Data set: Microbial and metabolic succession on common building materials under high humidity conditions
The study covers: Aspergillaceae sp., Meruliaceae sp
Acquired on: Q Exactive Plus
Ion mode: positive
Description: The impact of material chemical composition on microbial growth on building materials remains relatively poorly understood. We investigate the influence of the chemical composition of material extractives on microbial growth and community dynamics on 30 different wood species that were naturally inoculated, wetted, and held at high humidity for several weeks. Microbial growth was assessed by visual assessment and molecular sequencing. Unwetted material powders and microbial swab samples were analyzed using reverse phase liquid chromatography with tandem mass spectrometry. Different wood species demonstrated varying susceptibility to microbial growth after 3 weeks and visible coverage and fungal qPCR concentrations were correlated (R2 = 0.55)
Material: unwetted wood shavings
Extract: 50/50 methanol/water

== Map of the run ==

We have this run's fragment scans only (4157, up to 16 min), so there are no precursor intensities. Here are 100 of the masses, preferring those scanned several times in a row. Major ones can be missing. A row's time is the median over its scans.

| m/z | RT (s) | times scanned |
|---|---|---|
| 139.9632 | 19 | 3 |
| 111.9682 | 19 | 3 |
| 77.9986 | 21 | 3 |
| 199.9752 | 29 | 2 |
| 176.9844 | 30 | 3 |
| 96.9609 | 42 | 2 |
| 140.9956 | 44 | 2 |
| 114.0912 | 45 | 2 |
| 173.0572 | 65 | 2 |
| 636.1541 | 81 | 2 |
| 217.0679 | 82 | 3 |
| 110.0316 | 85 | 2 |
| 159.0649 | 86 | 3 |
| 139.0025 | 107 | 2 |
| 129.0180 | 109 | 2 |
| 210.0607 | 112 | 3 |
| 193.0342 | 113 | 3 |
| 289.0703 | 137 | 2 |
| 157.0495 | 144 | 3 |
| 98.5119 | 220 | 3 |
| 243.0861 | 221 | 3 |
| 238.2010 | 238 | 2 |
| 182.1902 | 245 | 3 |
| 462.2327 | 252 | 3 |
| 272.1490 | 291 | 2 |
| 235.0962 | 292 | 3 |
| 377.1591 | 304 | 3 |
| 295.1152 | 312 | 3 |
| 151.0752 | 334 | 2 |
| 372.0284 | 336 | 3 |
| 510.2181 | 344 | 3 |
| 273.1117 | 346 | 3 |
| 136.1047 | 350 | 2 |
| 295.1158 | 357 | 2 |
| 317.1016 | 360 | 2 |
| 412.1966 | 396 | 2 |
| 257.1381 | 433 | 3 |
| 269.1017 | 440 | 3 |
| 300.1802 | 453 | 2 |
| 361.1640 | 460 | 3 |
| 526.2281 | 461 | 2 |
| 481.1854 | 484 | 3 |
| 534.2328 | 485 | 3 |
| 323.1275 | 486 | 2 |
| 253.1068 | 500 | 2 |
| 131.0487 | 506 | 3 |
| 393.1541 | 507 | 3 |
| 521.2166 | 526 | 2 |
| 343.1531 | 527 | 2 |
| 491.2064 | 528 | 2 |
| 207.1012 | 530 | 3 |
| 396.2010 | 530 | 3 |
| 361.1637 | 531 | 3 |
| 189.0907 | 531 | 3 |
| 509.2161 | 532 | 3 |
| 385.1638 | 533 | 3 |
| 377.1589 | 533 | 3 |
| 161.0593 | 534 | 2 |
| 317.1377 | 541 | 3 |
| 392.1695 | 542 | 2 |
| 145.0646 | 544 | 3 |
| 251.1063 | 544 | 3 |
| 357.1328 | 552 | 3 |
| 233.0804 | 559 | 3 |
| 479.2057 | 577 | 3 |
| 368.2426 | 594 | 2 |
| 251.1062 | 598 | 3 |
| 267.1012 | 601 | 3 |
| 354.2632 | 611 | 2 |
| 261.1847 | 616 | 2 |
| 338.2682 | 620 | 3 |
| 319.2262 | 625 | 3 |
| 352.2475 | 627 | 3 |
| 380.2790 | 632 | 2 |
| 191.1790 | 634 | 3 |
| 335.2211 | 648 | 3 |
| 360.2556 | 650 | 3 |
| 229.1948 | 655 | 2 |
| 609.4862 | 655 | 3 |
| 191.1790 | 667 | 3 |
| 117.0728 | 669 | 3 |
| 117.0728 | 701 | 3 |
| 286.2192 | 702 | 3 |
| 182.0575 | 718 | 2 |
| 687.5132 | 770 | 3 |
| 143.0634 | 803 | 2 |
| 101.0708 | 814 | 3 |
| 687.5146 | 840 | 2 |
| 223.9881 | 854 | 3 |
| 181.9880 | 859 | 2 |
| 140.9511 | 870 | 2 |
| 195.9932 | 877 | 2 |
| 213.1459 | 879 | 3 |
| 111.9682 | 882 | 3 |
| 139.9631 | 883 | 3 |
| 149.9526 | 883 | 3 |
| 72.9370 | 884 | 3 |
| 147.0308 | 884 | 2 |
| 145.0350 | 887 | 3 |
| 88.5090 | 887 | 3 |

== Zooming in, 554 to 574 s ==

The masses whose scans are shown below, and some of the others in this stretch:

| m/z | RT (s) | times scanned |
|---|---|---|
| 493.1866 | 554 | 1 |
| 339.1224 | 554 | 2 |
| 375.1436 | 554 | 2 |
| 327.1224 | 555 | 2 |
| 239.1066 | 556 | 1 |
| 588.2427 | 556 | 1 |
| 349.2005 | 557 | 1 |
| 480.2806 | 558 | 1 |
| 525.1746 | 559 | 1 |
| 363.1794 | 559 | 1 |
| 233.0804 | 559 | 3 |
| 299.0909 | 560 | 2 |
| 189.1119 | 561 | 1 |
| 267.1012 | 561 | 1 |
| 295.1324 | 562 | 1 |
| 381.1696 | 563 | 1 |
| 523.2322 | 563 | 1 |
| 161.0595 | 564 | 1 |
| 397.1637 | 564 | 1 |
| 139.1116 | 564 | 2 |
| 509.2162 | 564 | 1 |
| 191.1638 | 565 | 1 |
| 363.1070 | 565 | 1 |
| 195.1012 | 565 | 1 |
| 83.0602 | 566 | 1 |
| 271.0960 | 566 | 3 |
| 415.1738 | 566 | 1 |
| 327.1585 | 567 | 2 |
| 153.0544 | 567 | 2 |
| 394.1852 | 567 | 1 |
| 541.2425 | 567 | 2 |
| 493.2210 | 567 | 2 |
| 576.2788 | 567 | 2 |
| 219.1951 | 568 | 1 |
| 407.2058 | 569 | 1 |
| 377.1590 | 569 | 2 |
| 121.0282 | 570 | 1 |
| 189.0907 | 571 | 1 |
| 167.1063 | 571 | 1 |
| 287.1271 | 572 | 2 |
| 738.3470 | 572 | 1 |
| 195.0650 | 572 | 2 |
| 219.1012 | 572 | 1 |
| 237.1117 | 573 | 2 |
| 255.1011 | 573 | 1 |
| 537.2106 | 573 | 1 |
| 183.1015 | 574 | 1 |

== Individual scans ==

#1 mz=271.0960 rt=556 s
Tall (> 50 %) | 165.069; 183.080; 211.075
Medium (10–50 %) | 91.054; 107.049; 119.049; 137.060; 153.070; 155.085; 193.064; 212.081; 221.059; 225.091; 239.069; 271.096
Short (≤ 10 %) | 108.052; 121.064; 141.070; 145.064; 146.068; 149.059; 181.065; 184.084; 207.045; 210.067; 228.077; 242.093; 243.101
Composition C16H15O4+; not identified further. Confidence 1.00. Likely class: Stilbenes.
Assigned peaks: 91.054 C7H7+ | 107.049 C7H7O+ | 119.049 C8H7O+ | 121.064 C8H9O+ | 137.060 C8H9O2+ | 141.070 C11H9+ | 145.064 C10H9O+ | 153.070 C12H9+ | 155.085 C12H11+ | 165.069 C13H9+ | 181.065 C13H9O+ | 183.080 C13H11O+ | 193.064 C14H9O+ | 211.075 C14H11O2+ | 221.059 C15H9O2+ | 225.091 C15H13O2+ | 239.069 C15H11O3+ | 243.101 C15H15O3+ | 271.096 C16H15O4+ (precursor)

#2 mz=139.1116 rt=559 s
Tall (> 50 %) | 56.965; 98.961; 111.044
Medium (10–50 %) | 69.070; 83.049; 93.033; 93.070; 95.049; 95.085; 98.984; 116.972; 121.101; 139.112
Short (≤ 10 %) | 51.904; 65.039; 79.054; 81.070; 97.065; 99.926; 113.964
Composition C9H15O+; not identified further. Some main peaks are unassigned, so the spectrum may be mixed.

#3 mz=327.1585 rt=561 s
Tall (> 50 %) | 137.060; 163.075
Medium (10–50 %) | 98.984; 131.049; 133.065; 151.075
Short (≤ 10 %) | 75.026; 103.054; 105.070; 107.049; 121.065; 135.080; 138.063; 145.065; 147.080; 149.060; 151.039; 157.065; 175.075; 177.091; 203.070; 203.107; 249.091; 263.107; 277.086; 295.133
Composition C20H23O4+; not identified further. Confidence 1.00.
Assigned peaks: 103.054 C8H7+ | 107.049 C7H7O+ | 121.065 C8H9O+ | 131.049 C9H7O+ | 133.065 C9H9O+ | 135.080 C9H11O+ | 137.060 C8H9O2+ | 145.065 C10H9O+ | 151.039 C8H7O3+ | 151.075 C9H11O2+ | 163.075 C10H11O2+ | 175.075 C11H11O2+ | 249.091 C17H13O2+ | 295.133 C19H19O3+

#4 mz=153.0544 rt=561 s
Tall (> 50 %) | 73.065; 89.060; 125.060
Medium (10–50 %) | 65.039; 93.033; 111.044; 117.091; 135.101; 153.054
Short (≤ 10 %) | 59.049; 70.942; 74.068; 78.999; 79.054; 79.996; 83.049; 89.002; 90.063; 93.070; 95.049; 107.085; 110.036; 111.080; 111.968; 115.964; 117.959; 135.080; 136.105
Composition C8H9O3+; not identified further.

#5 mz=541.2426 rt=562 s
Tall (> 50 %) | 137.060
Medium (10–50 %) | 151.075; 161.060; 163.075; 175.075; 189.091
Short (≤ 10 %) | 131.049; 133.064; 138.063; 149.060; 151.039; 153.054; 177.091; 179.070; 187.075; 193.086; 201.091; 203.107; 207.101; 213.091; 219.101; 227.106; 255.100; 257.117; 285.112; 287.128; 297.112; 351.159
Likely formula C30H36O9 ([M+H]+, ion C30H37O9+). Confidence 0.87.
Assigned peaks: 137.060 C8H9O2+ | 151.075 C9H11O2+ | 161.060 C10H9O2+ | 163.075 C10H11O2+ | 175.075 C11H11O2+ | 177.091 C11H13O2+ | 179.070 C10H11O3+ | 187.075 C12H11O2+ | 189.091 C12H13O2+ | 193.086 C11H13O3+ | 219.101 C13H15O3+ | 227.106 C15H15O2+ | 255.100 C16H15O3+ | 285.112 C17H17O4+ | 287.128 C17H19O4+

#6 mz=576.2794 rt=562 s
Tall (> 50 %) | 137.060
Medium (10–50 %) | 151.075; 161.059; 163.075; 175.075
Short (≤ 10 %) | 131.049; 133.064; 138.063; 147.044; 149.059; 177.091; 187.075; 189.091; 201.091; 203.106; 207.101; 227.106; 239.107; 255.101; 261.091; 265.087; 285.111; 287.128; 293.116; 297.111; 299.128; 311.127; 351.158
Tentatively COc1cc(CC(CO)C(CO)Cc2ccc(OC(CO)C(O)c3ccc(O)c(OC)c3)c(OC)c2)ccc1O or a related isomer (C30H38O10, [M+NH4]+). Confidence 0.52. Likely class: Dibenzylbutane lignans.
Assigned peaks: 131.049 C9H7O+ | 133.064 C9H9O+ | 137.060 C8H9O2+ | 151.075 C9H11O2+ | 161.059 C10H9O2+ | 163.075 C10H11O2+ | 175.075 C11H11O2+ | 177.091 C11H13O2+ | 187.075 C12H11O2+ | 189.091 C12H13O2+ | 203.106 C13H15O2+ | 227.106 C15H15O2+ | 255.101 C16H15O3+ | 287.128 C17H19O4+ | 297.111 C18H17O4+ | 311.127 C19H19O4+ | 351.158 C22H23O4+
Chance of each structure for C30H38O10 [M+NH4]+: COc1cc(CC(CO)C(CO)Cc2ccc(OC(CO)C(O)c3ccc(O)c(OC)c3)c(OC)c2)ccc1O 0.33 | other 0.67

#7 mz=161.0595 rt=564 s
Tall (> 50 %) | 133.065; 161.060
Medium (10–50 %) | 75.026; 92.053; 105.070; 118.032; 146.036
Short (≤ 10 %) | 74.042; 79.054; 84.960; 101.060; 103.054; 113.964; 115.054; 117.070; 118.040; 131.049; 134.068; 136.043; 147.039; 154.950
Composition C10H9O2+; not identified further. Confidence 1.00.
Assigned peaks: 103.054 C8H7+ | 105.070 C8H9+ | 115.054 C9H7+ | 131.049 C9H7O+ | 133.065 C9H9O+ | 146.036 C9H6O2+• | 161.060 C10H9O2+ (precursor)

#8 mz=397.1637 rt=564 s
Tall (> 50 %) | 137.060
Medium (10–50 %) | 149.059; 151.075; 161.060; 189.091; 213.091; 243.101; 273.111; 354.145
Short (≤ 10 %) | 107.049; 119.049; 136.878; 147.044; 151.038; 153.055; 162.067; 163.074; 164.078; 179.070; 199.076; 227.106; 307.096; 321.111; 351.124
Composition C23H25O6+; not identified further. Confidence 0.98.
Assigned peaks: 107.049 C7H7O+ | 119.049 C8H7O+ | 137.060 C8H9O2+ | 147.044 C9H7O2+ | 149.059 C9H9O2+ | 151.038 C8H7O3+ | 151.075 C9H11O2+ | 161.060 C10H9O2+ | 163.074 C10H11O2+ | 179.070 C10H11O3+ | 189.091 C12H13O2+ | 213.091 C14H13O2+ | 243.101 C15H15O3+ | 273.111 C16H17O4+ | 307.096 C19H15O4+ | 321.111 C20H17O4+ | 354.145 C21H22O5+•

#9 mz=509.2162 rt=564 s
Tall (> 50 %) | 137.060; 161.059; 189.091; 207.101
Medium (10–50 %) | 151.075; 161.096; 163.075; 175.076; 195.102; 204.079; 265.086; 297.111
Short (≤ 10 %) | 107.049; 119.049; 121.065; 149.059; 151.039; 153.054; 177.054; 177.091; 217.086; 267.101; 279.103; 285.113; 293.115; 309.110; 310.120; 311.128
Composition C29H33O8+; not identified further. Confidence 0.94.
Assigned peaks: 107.049 C7H7O+ | 137.060 C8H9O2+ | 149.059 C9H9O2+ | 151.075 C9H11O2+ | 153.054 C8H9O3+ | 161.059 C10H9O2+ | 161.096 C11H13O+ | 163.075 C10H11O2+ | 175.076 C11H11O2+ | 177.091 C11H13O2+ | 189.091 C12H13O2+ | 195.102 C11H15O3+ | 204.079 C12H12O3+• | 207.101 C12H15O3+ | 265.086 C17H13O3+ | 267.101 C17H15O3+ | 297.111 C18H17O4+ | 311.128 C19H19O4+

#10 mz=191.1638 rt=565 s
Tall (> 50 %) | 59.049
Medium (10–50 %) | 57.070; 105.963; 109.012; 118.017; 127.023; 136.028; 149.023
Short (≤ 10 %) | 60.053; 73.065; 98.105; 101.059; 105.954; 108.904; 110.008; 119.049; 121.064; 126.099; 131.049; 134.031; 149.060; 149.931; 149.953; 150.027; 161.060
Likely formula C10H22O3 ([M+H]+, ion C10H23O3+). Some main peaks are unassigned, so the spectrum may be mixed.

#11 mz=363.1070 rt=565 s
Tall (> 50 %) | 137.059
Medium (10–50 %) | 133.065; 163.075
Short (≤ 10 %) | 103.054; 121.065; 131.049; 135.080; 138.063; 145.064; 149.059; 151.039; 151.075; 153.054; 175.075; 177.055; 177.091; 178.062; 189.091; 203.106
Tentative composition C18H19O8+. Confidence 0.65.
Assigned peaks: 131.049 C9H7O+ | 133.065 C9H9O+ | 135.080 C9H11O+ | 137.059 C8H9O2+ | 149.059 C9H9O2+ | 151.039 C8H7O3+ | 151.075 C9H11O2+ | 163.075 C10H11O2+ | 177.091 C11H13O2+ | 203.106 C13H15O2+

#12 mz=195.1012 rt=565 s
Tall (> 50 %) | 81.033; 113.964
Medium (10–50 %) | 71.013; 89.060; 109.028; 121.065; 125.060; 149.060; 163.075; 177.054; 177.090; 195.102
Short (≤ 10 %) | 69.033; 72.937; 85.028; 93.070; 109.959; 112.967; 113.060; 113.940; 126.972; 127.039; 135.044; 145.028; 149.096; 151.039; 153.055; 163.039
Composition C11H15O3+; not identified further. May be an in-source fragment. Confidence 0.99.
Assigned peaks: 71.013 C3H3O2+ | 81.033 C5H5O+ | 109.028 C6H5O2+ | 121.065 C8H9O+ | 125.060 C7H9O2+ | 135.044 C8H7O2+ | 149.060 C9H9O2+ | 149.096 C10H13O+ | 151.039 C8H7O3+ | 153.055 C8H9O3+ | 163.075 C10H11O2+ | 177.090 C11H13O2+ | 195.102 C11H15O3+ (precursor)

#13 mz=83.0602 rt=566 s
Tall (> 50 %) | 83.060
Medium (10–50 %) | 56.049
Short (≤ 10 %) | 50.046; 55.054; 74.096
Likely formula C4H6N2 ([M+H]+, ion C4H7N2+). Confidence 0.95.
Assigned peaks: 56.049 C3H6N+ | 83.060 C4H7N2+ (precursor)
Chance of each structure for C4H6N2 [M+H]+: Fomepizole, Cc1cn[nH]c1 0.38 | 4-methylimidazole, Cc1cnc[nH]1 0.07 | other 0.55

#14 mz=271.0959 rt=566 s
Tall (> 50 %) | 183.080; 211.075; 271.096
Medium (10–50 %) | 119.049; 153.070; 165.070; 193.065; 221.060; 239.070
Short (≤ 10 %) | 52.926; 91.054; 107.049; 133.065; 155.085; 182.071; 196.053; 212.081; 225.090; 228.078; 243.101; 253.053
Likely formula C16H14O4 ([M+H]+, ion C16H15O4+). Confidence 0.92. Likely class: Stilbenes.
Assigned peaks: 91.054 C7H7+ | 107.049 C7H7O+ | 119.049 C8H7O+ | 133.065 C9H9O+ | 153.070 C12H9+ | 155.085 C12H11+ | 165.070 C13H9+ | 183.080 C13H11O+ | 193.065 C14H9O+ | 211.075 C14H11O2+ | 221.060 C15H9O2+ | 225.090 C15H13O2+ | 239.070 C15H11O3+ | 243.101 C15H15O3+ | 271.096 C16H15O4+ (precursor)
Chance of each structure for C16H14O4 [M+H]+: COc1cc(C=Cc2ccc(O)c(C=O)c2)ccc1O 0.12 | COc1cc(C=Cc2ccc(O)cc2)cc(C=O)c1O (in silico) 0.05 | other 0.83

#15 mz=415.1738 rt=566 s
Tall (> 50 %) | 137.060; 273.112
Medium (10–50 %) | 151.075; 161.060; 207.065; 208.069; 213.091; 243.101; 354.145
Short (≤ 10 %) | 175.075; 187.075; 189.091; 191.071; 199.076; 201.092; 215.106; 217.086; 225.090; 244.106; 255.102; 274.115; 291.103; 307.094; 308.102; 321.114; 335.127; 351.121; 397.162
Likely formula C23H26O7 ([M+H]+, ion C23H27O7+). Confidence 0.85.
Assigned peaks: 137.060 C8H9O2+ | 151.075 C9H11O2+ | 161.060 C10H9O2+ | 175.075 C11H11O2+ | 199.076 C13H11O2+ | 207.065 C11H11O4+ | 213.091 C14H13O2+ | 215.106 C14H15O2+ | 217.086 C13H13O3+ | 225.090 C15H13O2+ | 243.101 C15H15O3+ | 255.102 C16H15O3+ | 273.112 C16H17O4+ | 335.127 C21H19O4+ | 351.121 C21H19O5+ | 354.145 C21H22O5+•

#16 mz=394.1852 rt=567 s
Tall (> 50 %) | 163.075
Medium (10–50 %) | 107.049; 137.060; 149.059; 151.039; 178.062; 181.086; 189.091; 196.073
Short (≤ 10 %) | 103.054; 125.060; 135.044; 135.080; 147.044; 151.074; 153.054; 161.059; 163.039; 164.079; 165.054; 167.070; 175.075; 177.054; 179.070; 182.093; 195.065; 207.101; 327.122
Likely formula C20H24O7 ([M+NH4]+, ion C20H28NO7+). Confidence 0.99.
Assigned peaks: 103.054 C8H7+ | 107.049 C7H7O+ | 125.060 C7H9O2+ | 135.044 C8H7O2+ | 135.080 C9H11O+ | 137.060 C8H9O2+ | 149.059 C9H9O2+ | 151.039 C8H7O3+ | 153.054 C8H9O3+ | 161.059 C10H9O2+ | 163.039 C9H7O3+ | 163.075 C10H11O2+ | 165.054 C9H9O3+ | 167.070 C9H11O3+ | 177.054 C10H9O3+ | 178.062 C10H10O3+• | 179.070 C10H11O3+ | 181.086 C10H13O3+ | 189.091 C12H13O2+ | 195.065 C10H11O4+ | 196.073 C10H12O4+• | 207.101 C12H15O3+ | 327.122 C19H19O5+
Chance of each structure for C20H24O7 [M+NH4]+: COc1cc(C(=O)C(CO)Oc2ccc(CCCO)cc2OC)ccc1O (in silico) 0.17 | COc1cc(C=CCO)cc(OC(CO)C(O)c2ccc(O)c(OC)c2)c1 0.04 | other 0.79

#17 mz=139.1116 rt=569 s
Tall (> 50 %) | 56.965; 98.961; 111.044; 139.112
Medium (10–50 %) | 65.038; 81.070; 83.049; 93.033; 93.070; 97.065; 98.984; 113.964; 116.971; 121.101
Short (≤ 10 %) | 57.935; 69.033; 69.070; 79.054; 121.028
Composition C9H15O+; not identified further.

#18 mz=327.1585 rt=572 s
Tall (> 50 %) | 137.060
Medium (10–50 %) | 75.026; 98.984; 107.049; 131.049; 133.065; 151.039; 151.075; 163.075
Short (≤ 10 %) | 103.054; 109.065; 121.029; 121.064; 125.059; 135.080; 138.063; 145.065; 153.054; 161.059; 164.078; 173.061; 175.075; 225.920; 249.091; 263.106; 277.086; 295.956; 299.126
Composition C20H23O4+; not identified further. Confidence 1.00.
Assigned peaks: 107.049 C7H7O+ | 131.049 C9H7O+ | 133.065 C9H9O+ | 137.060 C8H9O2+ | 145.065 C10H9O+ | 151.039 C8H7O3+ | 151.075 C9H11O2+ | 163.075 C10H11O2+ | 175.075 C11H11O2+

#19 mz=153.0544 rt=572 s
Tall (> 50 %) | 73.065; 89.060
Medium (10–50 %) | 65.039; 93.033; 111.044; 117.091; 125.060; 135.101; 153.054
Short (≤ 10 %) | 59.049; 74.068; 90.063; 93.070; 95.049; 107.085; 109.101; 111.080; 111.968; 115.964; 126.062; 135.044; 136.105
Composition C8H9O3+; not identified further.

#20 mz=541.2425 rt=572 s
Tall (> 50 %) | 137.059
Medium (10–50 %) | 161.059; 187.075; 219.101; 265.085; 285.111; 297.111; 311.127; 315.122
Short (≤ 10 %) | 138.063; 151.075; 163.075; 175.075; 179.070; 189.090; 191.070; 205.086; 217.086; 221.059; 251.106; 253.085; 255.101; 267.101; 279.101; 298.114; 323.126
Elutes with scan 6, and the two masses fit one molecule, C30H38O10, as [M+NH4]+ there and [M+H-H2O]+ here. The ion is then C30H37O9+.
Assigned peaks: 137.059 C8H9O2+ | 151.075 C9H11O2+ | 161.059 C10H9O2+ | 163.075 C10H11O2+ | 175.075 C11H11O2+ | 187.075 C12H11O2+ | 189.090 C12H13O2+ | 205.086 C12H13O3+ | 217.086 C13H13O3+ | 219.101 C13H15O3+ | 265.085 C17H13O3+ | 279.101 C18H15O3+ | 285.111 C17H17O4+ | 297.111 C18H17O4+ | 311.127 C19H19O4+ | 315.122 C18H19O5+

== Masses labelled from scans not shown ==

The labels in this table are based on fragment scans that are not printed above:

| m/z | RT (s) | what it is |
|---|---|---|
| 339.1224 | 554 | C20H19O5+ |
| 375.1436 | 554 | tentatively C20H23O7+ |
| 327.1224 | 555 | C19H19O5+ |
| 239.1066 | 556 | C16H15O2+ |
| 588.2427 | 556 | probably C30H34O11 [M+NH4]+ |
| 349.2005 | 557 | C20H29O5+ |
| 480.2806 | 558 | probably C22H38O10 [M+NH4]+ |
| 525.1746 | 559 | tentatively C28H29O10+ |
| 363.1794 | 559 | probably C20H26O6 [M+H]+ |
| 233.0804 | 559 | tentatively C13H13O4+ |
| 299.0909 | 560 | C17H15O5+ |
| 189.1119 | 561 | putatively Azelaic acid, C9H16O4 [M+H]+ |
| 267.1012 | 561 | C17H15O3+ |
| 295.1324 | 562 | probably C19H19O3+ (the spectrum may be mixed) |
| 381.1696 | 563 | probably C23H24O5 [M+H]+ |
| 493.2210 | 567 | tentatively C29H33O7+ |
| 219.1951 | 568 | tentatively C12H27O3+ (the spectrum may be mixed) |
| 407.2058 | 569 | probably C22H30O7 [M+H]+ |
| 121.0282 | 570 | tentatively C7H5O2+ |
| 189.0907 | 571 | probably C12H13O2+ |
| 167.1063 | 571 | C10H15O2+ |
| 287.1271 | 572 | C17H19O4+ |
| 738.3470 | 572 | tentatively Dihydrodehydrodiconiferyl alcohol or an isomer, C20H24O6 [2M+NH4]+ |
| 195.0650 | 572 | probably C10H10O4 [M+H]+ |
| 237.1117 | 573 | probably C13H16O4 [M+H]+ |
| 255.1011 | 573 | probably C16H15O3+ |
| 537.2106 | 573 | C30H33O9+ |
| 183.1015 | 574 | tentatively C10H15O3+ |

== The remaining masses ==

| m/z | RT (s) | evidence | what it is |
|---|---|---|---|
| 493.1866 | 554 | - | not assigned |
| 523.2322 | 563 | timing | probably [M+H-2H2O]+ of the molecule that gives 576.2788 (C30H38O10) |
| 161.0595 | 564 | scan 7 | C10H9O2+ |
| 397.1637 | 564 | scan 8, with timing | probably [M+H-H2O]+ of the molecule that gives 415.1738 (C23H26O7) |
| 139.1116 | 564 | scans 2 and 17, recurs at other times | probably C9H15O+ (the spectrum may be mixed) (perhaps background, or a peak's tail) |
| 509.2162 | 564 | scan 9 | C29H33O8+ |
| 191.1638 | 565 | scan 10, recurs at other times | probably C10H22O3 [M+H]+ (the spectrum may be mixed) (perhaps background, or a peak's tail) |
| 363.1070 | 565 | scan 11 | tentatively C18H19O8+ |
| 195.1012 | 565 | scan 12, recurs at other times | C11H15O3+ (perhaps background, or a peak's tail) |
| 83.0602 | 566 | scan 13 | probably C4H6N2 [M+H]+ |
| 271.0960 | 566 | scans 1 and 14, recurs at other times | probably C16H14O4 [M+H]+ (perhaps background, or a peak's tail) |
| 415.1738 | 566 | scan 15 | probably C23H26O7 [M+H]+ |
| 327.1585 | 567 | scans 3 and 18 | C20H23O4+ |
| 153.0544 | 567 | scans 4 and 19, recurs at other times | probably C8H9O3+ (perhaps background, or a peak's tail) |
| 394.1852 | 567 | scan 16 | probably C20H24O7 [M+NH4]+ |
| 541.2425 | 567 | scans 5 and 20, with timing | probably [M+H-H2O]+ of the molecule that gives 576.2788 (C30H38O10) |
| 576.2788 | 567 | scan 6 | tentatively COc1cc(CC(CO)C(CO)Cc2ccc(OC(CO)C(O)c3ccc(O)c(OC)c3)c(OC)c2)ccc1O or an isomer, C30H38O10 [M+NH4]+ |
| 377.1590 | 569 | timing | probably [M+H]+ of the molecule that gives 394.1852 (C20H24O7) |
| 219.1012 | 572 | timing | probably [M+H-H2O]+ of the molecule that gives 237.1117 (C13H16O4) |

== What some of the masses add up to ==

- At 566 s, 2 masses probably come from one molecule, C23H26O7: 415.1738 [M+H]+ and 397.1637 [M+H-H2O]+.
- At 567 s, 2 masses probably come from one molecule, C20H24O7: 394.1852 [M+NH4]+ and 377.1590 [M+H]+.
- At 567 s, 3 masses probably come from one molecule, tentatively COc1cc(CC(CO)C(CO)Cc2ccc(OC(CO)C(O)c3ccc(O)c(OC)c3)c(OC)c2)ccc1O or an isomer (C30H38O10): 576.2788 [M+NH4]+, 541.2425 [M+H-H2O]+ and 523.2322 [M+H-2H2O]+.
- At 573 s, 2 masses probably come from one molecule, C13H16O4: 237.1117 [M+H]+ and 219.1012 [M+H-H2O]+.